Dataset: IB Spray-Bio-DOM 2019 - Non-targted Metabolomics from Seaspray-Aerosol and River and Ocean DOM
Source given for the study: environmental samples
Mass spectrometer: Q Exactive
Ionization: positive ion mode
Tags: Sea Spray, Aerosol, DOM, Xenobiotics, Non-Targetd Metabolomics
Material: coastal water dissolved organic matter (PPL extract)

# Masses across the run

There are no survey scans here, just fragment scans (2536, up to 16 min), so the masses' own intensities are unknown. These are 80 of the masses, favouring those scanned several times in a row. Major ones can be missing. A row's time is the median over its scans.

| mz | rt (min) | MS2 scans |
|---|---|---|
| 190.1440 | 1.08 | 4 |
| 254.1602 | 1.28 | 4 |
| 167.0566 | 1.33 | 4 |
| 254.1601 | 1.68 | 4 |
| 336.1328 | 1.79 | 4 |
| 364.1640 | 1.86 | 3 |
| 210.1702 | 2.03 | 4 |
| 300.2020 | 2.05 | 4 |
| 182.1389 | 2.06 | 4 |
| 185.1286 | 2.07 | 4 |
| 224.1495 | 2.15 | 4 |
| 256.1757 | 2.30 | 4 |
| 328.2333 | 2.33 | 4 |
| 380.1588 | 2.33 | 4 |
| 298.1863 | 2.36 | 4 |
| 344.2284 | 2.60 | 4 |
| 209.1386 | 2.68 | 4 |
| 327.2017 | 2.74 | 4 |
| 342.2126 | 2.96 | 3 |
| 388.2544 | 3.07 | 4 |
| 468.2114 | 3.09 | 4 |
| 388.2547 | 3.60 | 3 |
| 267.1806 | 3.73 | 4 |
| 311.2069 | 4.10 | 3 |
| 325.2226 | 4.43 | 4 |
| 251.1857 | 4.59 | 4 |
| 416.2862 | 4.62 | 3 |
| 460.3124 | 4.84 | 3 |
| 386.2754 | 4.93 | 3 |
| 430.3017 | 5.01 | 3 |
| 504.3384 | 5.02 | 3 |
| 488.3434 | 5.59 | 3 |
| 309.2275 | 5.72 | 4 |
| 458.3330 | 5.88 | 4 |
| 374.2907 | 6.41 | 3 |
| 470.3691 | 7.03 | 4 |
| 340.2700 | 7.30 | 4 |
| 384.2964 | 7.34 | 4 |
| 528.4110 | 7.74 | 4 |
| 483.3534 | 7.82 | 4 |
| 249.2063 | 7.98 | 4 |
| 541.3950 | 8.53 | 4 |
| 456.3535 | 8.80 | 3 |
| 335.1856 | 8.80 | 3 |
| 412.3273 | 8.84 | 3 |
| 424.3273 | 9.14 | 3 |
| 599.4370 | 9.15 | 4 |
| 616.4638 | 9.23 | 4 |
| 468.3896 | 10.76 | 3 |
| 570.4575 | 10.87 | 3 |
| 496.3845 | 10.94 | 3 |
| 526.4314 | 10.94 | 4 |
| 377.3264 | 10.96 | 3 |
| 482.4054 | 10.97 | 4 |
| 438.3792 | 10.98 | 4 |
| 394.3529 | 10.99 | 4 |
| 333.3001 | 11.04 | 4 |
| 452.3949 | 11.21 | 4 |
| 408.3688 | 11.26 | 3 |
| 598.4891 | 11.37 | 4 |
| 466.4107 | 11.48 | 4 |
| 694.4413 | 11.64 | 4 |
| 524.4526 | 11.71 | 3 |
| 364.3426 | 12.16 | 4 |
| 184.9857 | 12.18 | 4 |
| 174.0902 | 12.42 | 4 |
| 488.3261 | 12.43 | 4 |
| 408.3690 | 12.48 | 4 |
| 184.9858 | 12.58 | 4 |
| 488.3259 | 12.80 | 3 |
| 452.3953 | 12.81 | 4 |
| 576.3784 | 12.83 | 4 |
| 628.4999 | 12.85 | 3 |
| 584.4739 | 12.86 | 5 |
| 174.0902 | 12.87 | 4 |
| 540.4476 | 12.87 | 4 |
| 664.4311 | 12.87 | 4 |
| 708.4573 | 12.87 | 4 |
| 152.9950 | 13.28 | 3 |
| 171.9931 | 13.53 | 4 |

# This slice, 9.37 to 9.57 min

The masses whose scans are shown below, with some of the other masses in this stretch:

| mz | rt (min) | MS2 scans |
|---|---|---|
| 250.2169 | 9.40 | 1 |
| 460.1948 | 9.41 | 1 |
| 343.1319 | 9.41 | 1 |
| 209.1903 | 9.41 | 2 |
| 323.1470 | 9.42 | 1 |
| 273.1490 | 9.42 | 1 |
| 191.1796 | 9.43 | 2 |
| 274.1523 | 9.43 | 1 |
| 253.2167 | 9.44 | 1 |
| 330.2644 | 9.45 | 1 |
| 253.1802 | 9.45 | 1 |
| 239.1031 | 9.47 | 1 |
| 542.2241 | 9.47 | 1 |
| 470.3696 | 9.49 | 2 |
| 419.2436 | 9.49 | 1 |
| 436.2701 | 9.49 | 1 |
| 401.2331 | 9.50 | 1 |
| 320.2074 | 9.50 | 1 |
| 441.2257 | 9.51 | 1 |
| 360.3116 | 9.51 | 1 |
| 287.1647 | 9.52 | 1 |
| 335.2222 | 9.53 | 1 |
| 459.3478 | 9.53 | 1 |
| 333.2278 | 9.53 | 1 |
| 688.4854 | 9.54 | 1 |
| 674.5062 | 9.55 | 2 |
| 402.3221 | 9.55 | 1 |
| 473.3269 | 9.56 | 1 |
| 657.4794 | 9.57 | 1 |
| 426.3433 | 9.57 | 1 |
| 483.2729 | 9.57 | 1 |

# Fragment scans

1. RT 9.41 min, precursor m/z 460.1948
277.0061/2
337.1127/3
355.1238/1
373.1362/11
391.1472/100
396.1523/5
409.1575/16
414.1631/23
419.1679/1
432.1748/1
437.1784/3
Candidate ion formulas, none certain: C17H35NO11P+ 0.08. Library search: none.

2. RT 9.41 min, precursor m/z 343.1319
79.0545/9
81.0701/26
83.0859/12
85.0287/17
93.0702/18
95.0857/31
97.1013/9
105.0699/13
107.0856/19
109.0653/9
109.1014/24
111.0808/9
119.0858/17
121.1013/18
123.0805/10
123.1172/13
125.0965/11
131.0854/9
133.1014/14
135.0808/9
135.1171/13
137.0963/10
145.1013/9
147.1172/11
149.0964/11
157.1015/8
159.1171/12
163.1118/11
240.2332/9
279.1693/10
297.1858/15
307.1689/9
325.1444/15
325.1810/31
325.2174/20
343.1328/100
Small ions: 163.1118 C11H15O+, 159.1171 C12H15+, 157.1015 C12H13+, 149.0964 C10H13O+, 147.1172 C11H15+, 145.1013 C11H13+, 137.0963 C9H13O+, 135.1171 C10H15+, 135.0808 C9H11O+, 131.0854 C10H11+, 125.0965 C8H13O+, 123.1172 C9H15+, 123.0805 C8H11O+, 121.1013 C9H13+, 119.0858 C9H11+, 111.0808 C7H11O+, 109.1014 C8H13+, 109.0653 C7H9O+, 107.0856 C8H11+, 105.0699 C8H9+, 97.1013 C7H13+, 95.0857 C7H11+, 93.0702 C7H9+, 85.0287 C4H5O2+, 83.0859 C6H11+, 81.0701 C6H9+, 79.0545 C6H7+. No formula scored well. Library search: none.

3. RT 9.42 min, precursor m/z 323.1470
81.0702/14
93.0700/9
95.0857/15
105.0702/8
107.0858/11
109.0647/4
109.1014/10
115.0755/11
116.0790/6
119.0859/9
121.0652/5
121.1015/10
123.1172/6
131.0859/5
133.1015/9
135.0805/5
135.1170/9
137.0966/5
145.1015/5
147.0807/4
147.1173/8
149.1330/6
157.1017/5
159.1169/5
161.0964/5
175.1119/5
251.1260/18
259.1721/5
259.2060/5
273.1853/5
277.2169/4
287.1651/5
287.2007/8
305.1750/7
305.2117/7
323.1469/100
Best ion formula, uncertain: C15H24NaO6+.
Peak formulas, by exact mass: 81.0702: C6H9+ | 93.0700: C7H9+ | 95.0857: C7H11+ | 105.0702: C8H9+ | 107.0858: C8H11+ | 109.0647: C7H9O+ | 109.1014: C8H13+ | 115.0755: C6H11O2+ | 119.0859: C9H11+ | 121.0652: C8H9O+ | 121.1015: C9H13+ | 123.1172: C9H15+ | 131.0859: C10H11+ | 135.0805: C9H11O+ | 135.1170: C10H15+ | 137.0966: C9H13O+ | 145.1015: C11H13+ | 147.0807: C10H11O+ | 147.1173: C11H15+ | 149.1330: C11H17+ | 157.1017: C12H13+ | 159.1169: C12H15+ | 161.0964: C11H13O+ | 175.1119: C12H15O+ | 251.1260: C12H20NaO4+ (C3H4O2 lost) | 323.1469: C15H24NaO6+ precursor

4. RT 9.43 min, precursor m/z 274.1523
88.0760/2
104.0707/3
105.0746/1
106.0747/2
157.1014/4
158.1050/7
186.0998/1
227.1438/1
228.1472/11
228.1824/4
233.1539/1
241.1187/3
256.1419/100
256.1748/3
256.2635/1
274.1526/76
Ion formula C17H21O3+; adduct and structure open. What was isolated is the M+1 isotope of that ion.

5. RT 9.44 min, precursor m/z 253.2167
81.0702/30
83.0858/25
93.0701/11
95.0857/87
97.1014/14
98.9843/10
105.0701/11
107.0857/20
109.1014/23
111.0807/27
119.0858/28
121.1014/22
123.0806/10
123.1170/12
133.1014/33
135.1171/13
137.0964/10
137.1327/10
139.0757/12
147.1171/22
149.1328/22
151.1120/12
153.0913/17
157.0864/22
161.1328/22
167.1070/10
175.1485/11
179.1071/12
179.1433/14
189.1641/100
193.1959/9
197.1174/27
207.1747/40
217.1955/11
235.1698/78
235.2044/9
Ion formula C16H29O2+; adduct and structure open. This scan alone may not settle the call.
Peak formulas, by exact mass: 81.0702: C6H9+ | 83.0858: C6H11+ | 93.0701: C7H9+ | 95.0857: C7H11+ | 97.1014: C7H13+ | 105.0701: C8H9+ | 107.0857: C8H11+ | 109.1014: C8H13+ | 111.0807: C7H11O+ | 119.0858: C9H11+ | 121.1014: C9H13+ | 123.0806: C8H11O+ | 123.1170: C9H15+ | 135.1171: C10H15+ | 137.0964: C9H13O+ | 137.1327: C10H17+ | 139.0757: C8H11O2+ | 149.1328: C11H17+ | 151.1120: C10H15O+ | 153.0913: C9H13O2+ | 167.1070: C10H15O2+ (C6H14 lost) | 175.1485: C13H19+ | 179.1433: C12H19O+ (C4H10O lost) | 189.1641: C14H21+ | 193.1959: C14H25+ (C2H4O2 lost) | 207.1747: C14H23O+ (C2H6O lost) | 217.1955: C16H25+ (2 H2O lost)

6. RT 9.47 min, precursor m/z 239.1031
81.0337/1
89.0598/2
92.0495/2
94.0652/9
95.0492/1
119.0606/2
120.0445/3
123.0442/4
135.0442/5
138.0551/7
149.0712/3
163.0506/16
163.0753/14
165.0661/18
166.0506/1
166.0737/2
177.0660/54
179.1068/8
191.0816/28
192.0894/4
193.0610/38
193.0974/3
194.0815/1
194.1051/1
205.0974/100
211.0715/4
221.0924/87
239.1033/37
Ion C11H15N2O4+, likely [M+H]+ of C11H14N2O4; structure open.
Peak formulas, by exact mass: 94.0652: C6H8N+ | 123.0442: C7H7O2+ | 135.0442: C8H7O2+ | 138.0551: C7H8NO2+ | 163.0506: C8H7N2O2+ (C3H8O2 lost) | 163.0753: C10H11O2+ (CH4N2O2 lost) | 165.0661: C8H9N2O2+ (C3H6O2 lost) | 177.0660: C9H9N2O2+ (C2H6O2 lost) | 191.0816: C10H11N2O2+ (CH4O2 lost) | 193.0610: C9H9N2O3+ (C2H6O lost) | 221.0924: C11H13N2O3+ (H2O lost) | 239.1033: C11H15N2O4+ precursor

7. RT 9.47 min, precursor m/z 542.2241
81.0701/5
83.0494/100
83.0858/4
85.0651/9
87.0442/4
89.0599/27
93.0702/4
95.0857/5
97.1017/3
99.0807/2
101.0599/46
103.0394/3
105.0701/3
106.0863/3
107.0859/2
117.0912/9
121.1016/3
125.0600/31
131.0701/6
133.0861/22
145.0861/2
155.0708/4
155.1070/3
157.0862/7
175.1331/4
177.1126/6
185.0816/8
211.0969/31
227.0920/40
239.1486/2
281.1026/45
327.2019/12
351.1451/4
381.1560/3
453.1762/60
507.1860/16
[M+NH4]+ of C25H32O12, probably C=CC(=O)OCC(CO)(COCC(COC(=O)C=C)(COC(=O)C=C)COC(=O)C=C)COC(=O)C=C.
Structure candidates for C25H32O12 [M+NH4]+, most likely first: C=CC(=O)OCC(CO)(COCC(COC(=O)C=C)(COC(=O)C=C)COC(=O)C=C)COC(=O)C=C (71%) | not listed (29%)
Peak formulas, by exact mass: 81.0701: C6H9+ | 83.0494: C5H7O+ | 85.0651: C5H9O+ | 87.0442: C4H7O2+ (*COC(=O)C=C) | 89.0599: C4H9O2+ | 93.0702: C7H9+ | 95.0857: C7H11+ | 101.0599: C5H9O2+ | 117.0912: C6H13O2+ | 125.0600: C7H9O2+ | 131.0701: C6H11O3+ | 157.0862: C8H13O3+ | 177.1126: C8H17O4+ | 185.0816: C9H13O4+ | 211.0969: C11H15O4+ | 227.0920: C11H15O5+ (*CC(CO)(COC(=O)C=C)COC(=O)C=C) | 281.1026: C14H17O6+ (*CC(COC(=O)C=C)(COC(=O)C=C)COC(=O)C=C) | 453.1762: C22H29O10+ (C3H7NO2 lost) | 507.1860: C25H31O11+ (H2O + NH3 lost)

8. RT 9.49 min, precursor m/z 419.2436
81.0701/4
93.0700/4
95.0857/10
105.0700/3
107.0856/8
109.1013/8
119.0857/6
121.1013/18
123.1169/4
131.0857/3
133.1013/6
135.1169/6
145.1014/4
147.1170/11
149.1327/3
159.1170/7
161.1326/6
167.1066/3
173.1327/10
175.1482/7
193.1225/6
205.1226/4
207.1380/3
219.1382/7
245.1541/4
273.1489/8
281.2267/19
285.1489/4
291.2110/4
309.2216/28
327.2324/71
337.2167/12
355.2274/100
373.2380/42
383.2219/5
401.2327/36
Ion formula C24H35O6+; adduct and structure open.
Peak formulas, by exact mass: 81.0701: C6H9+ | 95.0857: C7H11+ | 107.0856: C8H11+ | 109.1013: C8H13+ | 119.0857: C9H11+ | 121.1013: C9H13+ | 135.1169: C10H15+ | 145.1014: C11H13+ | 147.1170: C11H15+ | 159.1170: C12H15+ | 161.1326: C12H17+ | 173.1327: C13H17+ | 175.1482: C13H19+ | 193.1225: C12H17O2+ | 205.1226: C13H17O2+ | 219.1382: C14H19O2+ | 273.1489: C17H21O3+ | 281.2267: C21H29+ | 291.2110: C22H27+ | 309.2216: C22H29O+ | 327.2324: C22H31O2+ (C2H4O4 lost) | 337.2167: C23H29O2+ | 355.2274: C23H31O3+ (CH2O2 + H2O lost) | 373.2380: C23H33O4+ (CH2O2 lost) | 383.2219: C24H31O4+ (2 H2O lost) | 401.2327: C24H33O5+ (H2O lost)

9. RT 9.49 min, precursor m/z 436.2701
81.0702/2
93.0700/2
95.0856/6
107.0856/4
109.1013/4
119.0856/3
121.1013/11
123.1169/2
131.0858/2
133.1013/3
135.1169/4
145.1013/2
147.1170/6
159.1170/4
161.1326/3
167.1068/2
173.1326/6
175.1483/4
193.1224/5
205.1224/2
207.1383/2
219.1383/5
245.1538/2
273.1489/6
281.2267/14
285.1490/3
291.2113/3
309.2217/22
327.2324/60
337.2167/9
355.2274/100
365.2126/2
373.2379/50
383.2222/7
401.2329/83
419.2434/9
Tentatively CC(C)C1=CC23CCC4C(C)(C(=O)O)CCCC4(C)C2CC1C(C(=O)O)C3C(=O)O or a related isomer (C24H34O6, [M+NH4]+).
Structure candidates for C24H34O6 [M+NH4]+, most likely first: CC(C)C1=CC23CCC4C(C)(C(=O)O)CCCC4(C)C2CC1C(C(=O)O)C3C(=O)O (36%) | CC(C)C1=CC23CCC4C(C)(C(=O)O)CCCC4(C)C2CC1C(OC=O)C3C(=O)O (6%) | CC(C)C12C=C3C(CC4C(C)(C(=O)O)CCCC4(C)C3CC1)C(C(=O)O)C2C(=O)O (4%) | not listed (54%)
Peak formulas, by exact mass: 95.0856: C7H11+ | 107.0856: C8H11+ | 109.1013: C8H13+ | 121.1013: C9H13+ | 147.1170: C11H15+ | 173.1326: C13H17+ | 175.1483: C13H19+ | 193.1224: C12H17O2+ | 219.1383: C14H19O2+ | 273.1489: C17H21O3+ | 281.2267: C21H29+ | 309.2217: C22H29O+ | 327.2324: C22H31O2+ | 337.2167: C23H29O2+ | 355.2274: C23H31O3+ | 373.2379: C23H33O4+ (CH5NO2 lost) | 383.2222: C24H31O4+ (2 H2O + NH3 lost) | 401.2329: C24H33O5+ (H2O + NH3 lost) | 419.2434: C24H35O6+ (NH3 lost)

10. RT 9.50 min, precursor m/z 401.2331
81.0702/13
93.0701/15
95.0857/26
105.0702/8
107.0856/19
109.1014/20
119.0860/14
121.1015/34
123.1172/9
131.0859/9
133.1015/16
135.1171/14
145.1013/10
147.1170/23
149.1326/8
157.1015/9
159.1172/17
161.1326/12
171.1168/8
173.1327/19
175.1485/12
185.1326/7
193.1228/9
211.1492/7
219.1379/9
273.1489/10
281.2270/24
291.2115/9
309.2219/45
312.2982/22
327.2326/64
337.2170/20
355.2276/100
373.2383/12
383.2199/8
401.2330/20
Elutes with scan 9, and together they fit one molecule, C24H34O6, as [M+NH4]+ there and [M+H-H2O]+ here. The ion is then C24H33O5+.
Peak formulas, by exact mass: 81.0702: C6H9+ | 93.0701: C7H9+ | 95.0857: C7H11+ | 105.0702: C8H9+ | 107.0856: C8H11+ | 109.1014: C8H13+ | 119.0860: C9H11+ | 121.1015: C9H13+ | 123.1172: C9H15+ | 131.0859: C10H11+ | 135.1171: C10H15+ | 145.1013: C11H13+ | 147.1170: C11H15+ | 149.1326: C11H17+ | 157.1015: C12H13+ | 159.1172: C12H15+ | 161.1326: C12H17+ | 171.1168: C13H15+ | 173.1327: C13H17+ | 175.1485: C13H19+ | 185.1326: C14H17+ | 193.1228: C12H17O2+ | 211.1492: C16H19+ | 219.1379: C14H19O2+ | 273.1489: C17H21O3+ | 281.2270: C21H29+ | 291.2115: C22H27+ | 309.2219: C22H29O+ (C2H4O4 lost) | 327.2326: C22H31O2+ (C2H2O3 lost) | 337.2170: C23H29O2+ (CH2O2 + H2O lost) | 355.2276: C23H31O3+ (CH2O2 lost) | 373.2383: C23H33O4+ (CO lost) | 401.2330: C24H33O5+ precursor

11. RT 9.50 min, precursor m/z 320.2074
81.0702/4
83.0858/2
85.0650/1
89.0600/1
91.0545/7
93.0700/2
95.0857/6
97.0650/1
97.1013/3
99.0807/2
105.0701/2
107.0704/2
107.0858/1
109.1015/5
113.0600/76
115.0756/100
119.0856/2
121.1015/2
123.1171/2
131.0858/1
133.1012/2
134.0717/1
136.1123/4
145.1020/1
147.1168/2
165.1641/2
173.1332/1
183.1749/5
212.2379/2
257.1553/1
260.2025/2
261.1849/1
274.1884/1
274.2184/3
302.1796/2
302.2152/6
Ion formula C15H30NO6+; adduct and structure open.
Peak formulas, by exact mass: 91.0545: C7H7+ | 95.0857: C7H11+ | 109.1015: C8H13+ | 113.0600: C6H9O2+ | 115.0756: C6H11O2+ | 183.1749: C12H23O+

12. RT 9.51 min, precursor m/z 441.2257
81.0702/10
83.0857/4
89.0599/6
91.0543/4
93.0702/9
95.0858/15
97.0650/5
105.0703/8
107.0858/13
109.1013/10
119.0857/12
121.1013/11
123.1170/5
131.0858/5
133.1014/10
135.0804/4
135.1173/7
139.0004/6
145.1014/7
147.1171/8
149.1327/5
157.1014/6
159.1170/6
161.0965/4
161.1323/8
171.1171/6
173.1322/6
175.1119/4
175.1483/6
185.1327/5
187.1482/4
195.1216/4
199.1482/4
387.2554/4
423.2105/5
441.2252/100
Elutes with scan 9, and the two masses fit one molecule, C24H34O6, as [M+NH4]+ there and [M+Na]+ here. Tentatively CC(C)C1=CC23CCC4C(C)(C(=O)O)CCCC4(C)C2CC1C(C(=O)O)C3C(=O)O or a related isomer (C24H34O6, [M+Na]+). This ion alone may not settle the call.
Peak formulas, by exact mass: 81.0702: C6H9+ | 83.0857: C6H11+ | 91.0543: C7H7+ | 93.0702: C7H9+ | 95.0858: C7H11+ | 97.0650: C6H9O+ | 105.0703: C8H9+ | 107.0858: C8H11+ | 109.1013: C8H13+ | 119.0857: C9H11+ | 121.1013: C9H13+ | 123.1170: C9H15+ | 131.0858: C10H11+ | 135.0804: C9H11O+ | 135.1173: C10H15+ | 139.0004: C4H4NaO4+ | 145.1014: C11H13+ | 147.1171: C11H15+ | 149.1327: C11H17+ | 157.1014: C12H13+ | 159.1170: C12H15+ | 161.0965: C11H13O+ | 161.1323: C12H17+ | 171.1171: C13H15+ | 173.1322: C13H17+ | 175.1119: C12H15O+ | 175.1483: C13H19+ | 185.1327: C14H17+ | 187.1482: C14H19+ | 199.1482: C15H19+ | 441.2252: C24H34NaO6+ precursor

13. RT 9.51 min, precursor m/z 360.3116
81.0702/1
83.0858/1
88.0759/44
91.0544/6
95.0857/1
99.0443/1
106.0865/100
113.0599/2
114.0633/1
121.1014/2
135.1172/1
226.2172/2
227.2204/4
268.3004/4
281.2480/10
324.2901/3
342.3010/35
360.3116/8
Tentatively 16-hydroxy-N,N-bis(2-hydroxyethyl)hexadecanamide, O=C(CCCCCCCCCCCCCCCO)N(CCO)CCO or a related isomer (C20H41NO4, [M+H]+). Likely class: Fatty Acyls.
Peak formulas, by exact mass: 88.0759: C4H10NO+ | 91.0544: C7H7+ | 106.0865: C4H12NO2+ | 281.2480: C18H33O2+ | 342.3010: C20H40NO3+ (H2O lost) | 360.3116: C20H42NO4+ precursor

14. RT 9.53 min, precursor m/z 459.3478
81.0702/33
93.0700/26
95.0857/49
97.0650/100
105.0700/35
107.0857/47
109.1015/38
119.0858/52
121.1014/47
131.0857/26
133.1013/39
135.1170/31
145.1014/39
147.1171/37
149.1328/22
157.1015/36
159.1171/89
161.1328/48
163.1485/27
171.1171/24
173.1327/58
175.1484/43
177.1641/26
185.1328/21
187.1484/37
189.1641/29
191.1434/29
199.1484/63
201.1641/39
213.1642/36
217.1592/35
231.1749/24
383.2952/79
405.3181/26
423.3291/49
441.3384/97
Neutral losses: H2O to 441.3384. Small ions: 173.1327 C13H17+, 171.1171 C13H15+, 163.1485 C12H19+, 161.1328 C12H17+, 159.1171 C12H15+, 157.1015 C12H13+, 149.1328 C11H17+, 147.1171 C11H15+, 145.1014 C11H13+, 135.1170 C10H15+, 131.0857 C10H11+, 121.1014 C9H13+, 119.0858 C9H11+, 109.1015 C8H13+, 107.0857 C8H11+, 105.0700 C8H9+, 97.0650 C6H9O+, 95.0857 C7H11+, 93.0700 C7H9+, 81.0702 C6H9+. No formula scored well. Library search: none.

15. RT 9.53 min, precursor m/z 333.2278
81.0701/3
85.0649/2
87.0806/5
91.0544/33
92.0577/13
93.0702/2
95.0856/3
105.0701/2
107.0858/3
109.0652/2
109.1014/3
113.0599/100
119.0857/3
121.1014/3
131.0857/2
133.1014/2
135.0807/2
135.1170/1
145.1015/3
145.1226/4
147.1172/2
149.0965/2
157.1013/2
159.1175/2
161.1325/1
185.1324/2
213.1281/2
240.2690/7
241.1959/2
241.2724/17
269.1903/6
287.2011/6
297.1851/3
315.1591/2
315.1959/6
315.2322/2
Small ions: 113.0599 C6H9O2+, 91.0544 C7H7+. Commonly read as 91.0544 (benzyl or tropylium), though other structures fit. Candidate ion formulas, none certain: C17H33O6+ 0.16. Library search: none.

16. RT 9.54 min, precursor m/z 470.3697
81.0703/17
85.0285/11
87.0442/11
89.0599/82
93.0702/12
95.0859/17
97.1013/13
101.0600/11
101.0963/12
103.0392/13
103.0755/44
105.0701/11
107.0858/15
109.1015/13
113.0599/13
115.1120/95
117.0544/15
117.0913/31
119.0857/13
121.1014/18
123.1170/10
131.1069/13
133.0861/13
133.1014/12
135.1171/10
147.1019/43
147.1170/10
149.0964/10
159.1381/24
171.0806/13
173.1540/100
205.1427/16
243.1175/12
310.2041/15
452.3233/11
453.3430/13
Ion C23H52NO8+, likely [M+NH4]+ of C23H48O8; structure open.
Peak formulas, by exact mass: 81.0703: C6H9+ | 85.0285: C4H5O2+ | 87.0442: C4H7O2+ | 89.0599: C4H9O2+ | 93.0702: C7H9+ | 95.0859: C7H11+ | 97.1013: C7H13+ | 101.0600: C5H9O2+ | 101.0963: C6H13O+ | 103.0392: C4H7O3+ | 103.0755: C5H11O2+ | 105.0701: C8H9+ | 107.0858: C8H11+ | 109.1015: C8H13+ | 113.0599: C6H9O2+ | 115.1120: C7H15O+ | 117.0544: C5H9O3+ | 117.0913: C6H13O2+ | 119.0857: C9H11+ | 121.1014: C9H13+ | 123.1170: C9H15+ | 131.1069: C7H15O2+ | 135.1171: C10H15+ | 147.1019: C7H15O3+ | 147.1170: C11H15+ | 149.0964: C10H13O+ | 159.1381: C9H19O2+ | 171.0806: C12H11O+ | 173.1540: C10H21O2+ | 205.1427: C10H21O4+ | 453.3430: C23H49O8+ (NH3 lost)

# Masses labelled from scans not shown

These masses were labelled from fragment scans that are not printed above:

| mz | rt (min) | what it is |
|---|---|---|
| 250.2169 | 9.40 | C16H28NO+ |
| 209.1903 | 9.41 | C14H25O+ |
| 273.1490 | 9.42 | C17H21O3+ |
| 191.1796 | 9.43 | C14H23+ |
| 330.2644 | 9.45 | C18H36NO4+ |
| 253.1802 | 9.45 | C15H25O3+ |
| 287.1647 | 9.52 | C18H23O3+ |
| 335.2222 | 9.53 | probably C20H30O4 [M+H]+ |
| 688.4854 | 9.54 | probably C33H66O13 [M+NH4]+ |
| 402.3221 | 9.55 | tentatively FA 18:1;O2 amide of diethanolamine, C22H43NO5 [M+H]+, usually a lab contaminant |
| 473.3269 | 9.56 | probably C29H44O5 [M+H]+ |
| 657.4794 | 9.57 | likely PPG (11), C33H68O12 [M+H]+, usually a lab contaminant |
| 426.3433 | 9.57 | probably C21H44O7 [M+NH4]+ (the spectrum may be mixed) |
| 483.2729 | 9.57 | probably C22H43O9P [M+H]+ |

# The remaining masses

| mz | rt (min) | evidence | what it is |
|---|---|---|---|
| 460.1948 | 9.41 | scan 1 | unknown |
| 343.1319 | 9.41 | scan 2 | unknown |
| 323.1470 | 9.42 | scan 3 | tentatively C15H24NaO6+ |
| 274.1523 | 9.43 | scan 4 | perhaps an isotope peak of C17H21O3+ |
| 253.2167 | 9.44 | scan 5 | probably C16H29O2+ |
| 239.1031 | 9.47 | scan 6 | probably C11H14N2O4 [M+H]+ |
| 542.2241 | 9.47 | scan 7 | likely C=CC(=O)OCC(CO)(COCC(COC(=O)C=C)(COC(=O)C=C)COC(=O)C=C)COC(=O)C=C, C25H32O12 [M+NH4]+ |
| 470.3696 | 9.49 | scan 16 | probably C23H48O8 [M+NH4]+ |
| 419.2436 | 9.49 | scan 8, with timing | probably [M+H]+ of the molecule that gives 436.2701 (C24H34O6) |
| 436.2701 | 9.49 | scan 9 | tentatively CC(C)C1=CC23CCC4C(C)(C(=O)O)CCCC4(C)C2CC1C(C(=O)O)C3C(=O)O or an isomer, C24H34O6 [M+NH4]+ |
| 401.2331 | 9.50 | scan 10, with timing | probably [M+H-H2O]+ of the molecule that gives 436.2701 (C24H34O6) |
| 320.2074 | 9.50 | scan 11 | C15H30NO6+ |
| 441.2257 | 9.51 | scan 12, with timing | probably [M+Na]+ of the molecule that gives 436.2701 (C24H34O6) |
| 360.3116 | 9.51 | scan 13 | tentatively 16-hydroxy-N,N-bis(2-hydroxyethyl)hexadecanamide or an isomer, C20H41NO4 [M+H]+ |
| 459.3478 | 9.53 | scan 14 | unknown |
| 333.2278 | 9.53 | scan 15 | unknown |
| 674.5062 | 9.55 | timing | probably [M+NH4]+ of the molecule that gives 657.4794 (likely PPG (11)), usually a lab contaminant |

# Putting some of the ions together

- At 9.49 min, 4 masses probably come from one molecule, tentatively CC(C)C1=CC23CCC4C(C)(C(=O)O)CCCC4(C)C2CC1C(C(=O)O)C3C(=O)O or an isomer (C24H34O6): 436.2701 [M+NH4]+, 419.2436 [M+H]+, 441.2257 [M+Na]+ and 401.2331 [M+H-H2O]+.
- At 9.57 min, 2 masses probably come from one molecule, likely PPG (11) (C33H68O12), usually a lab contaminant: 657.4794 [M+H]+ and 674.5062 [M+NH4]+.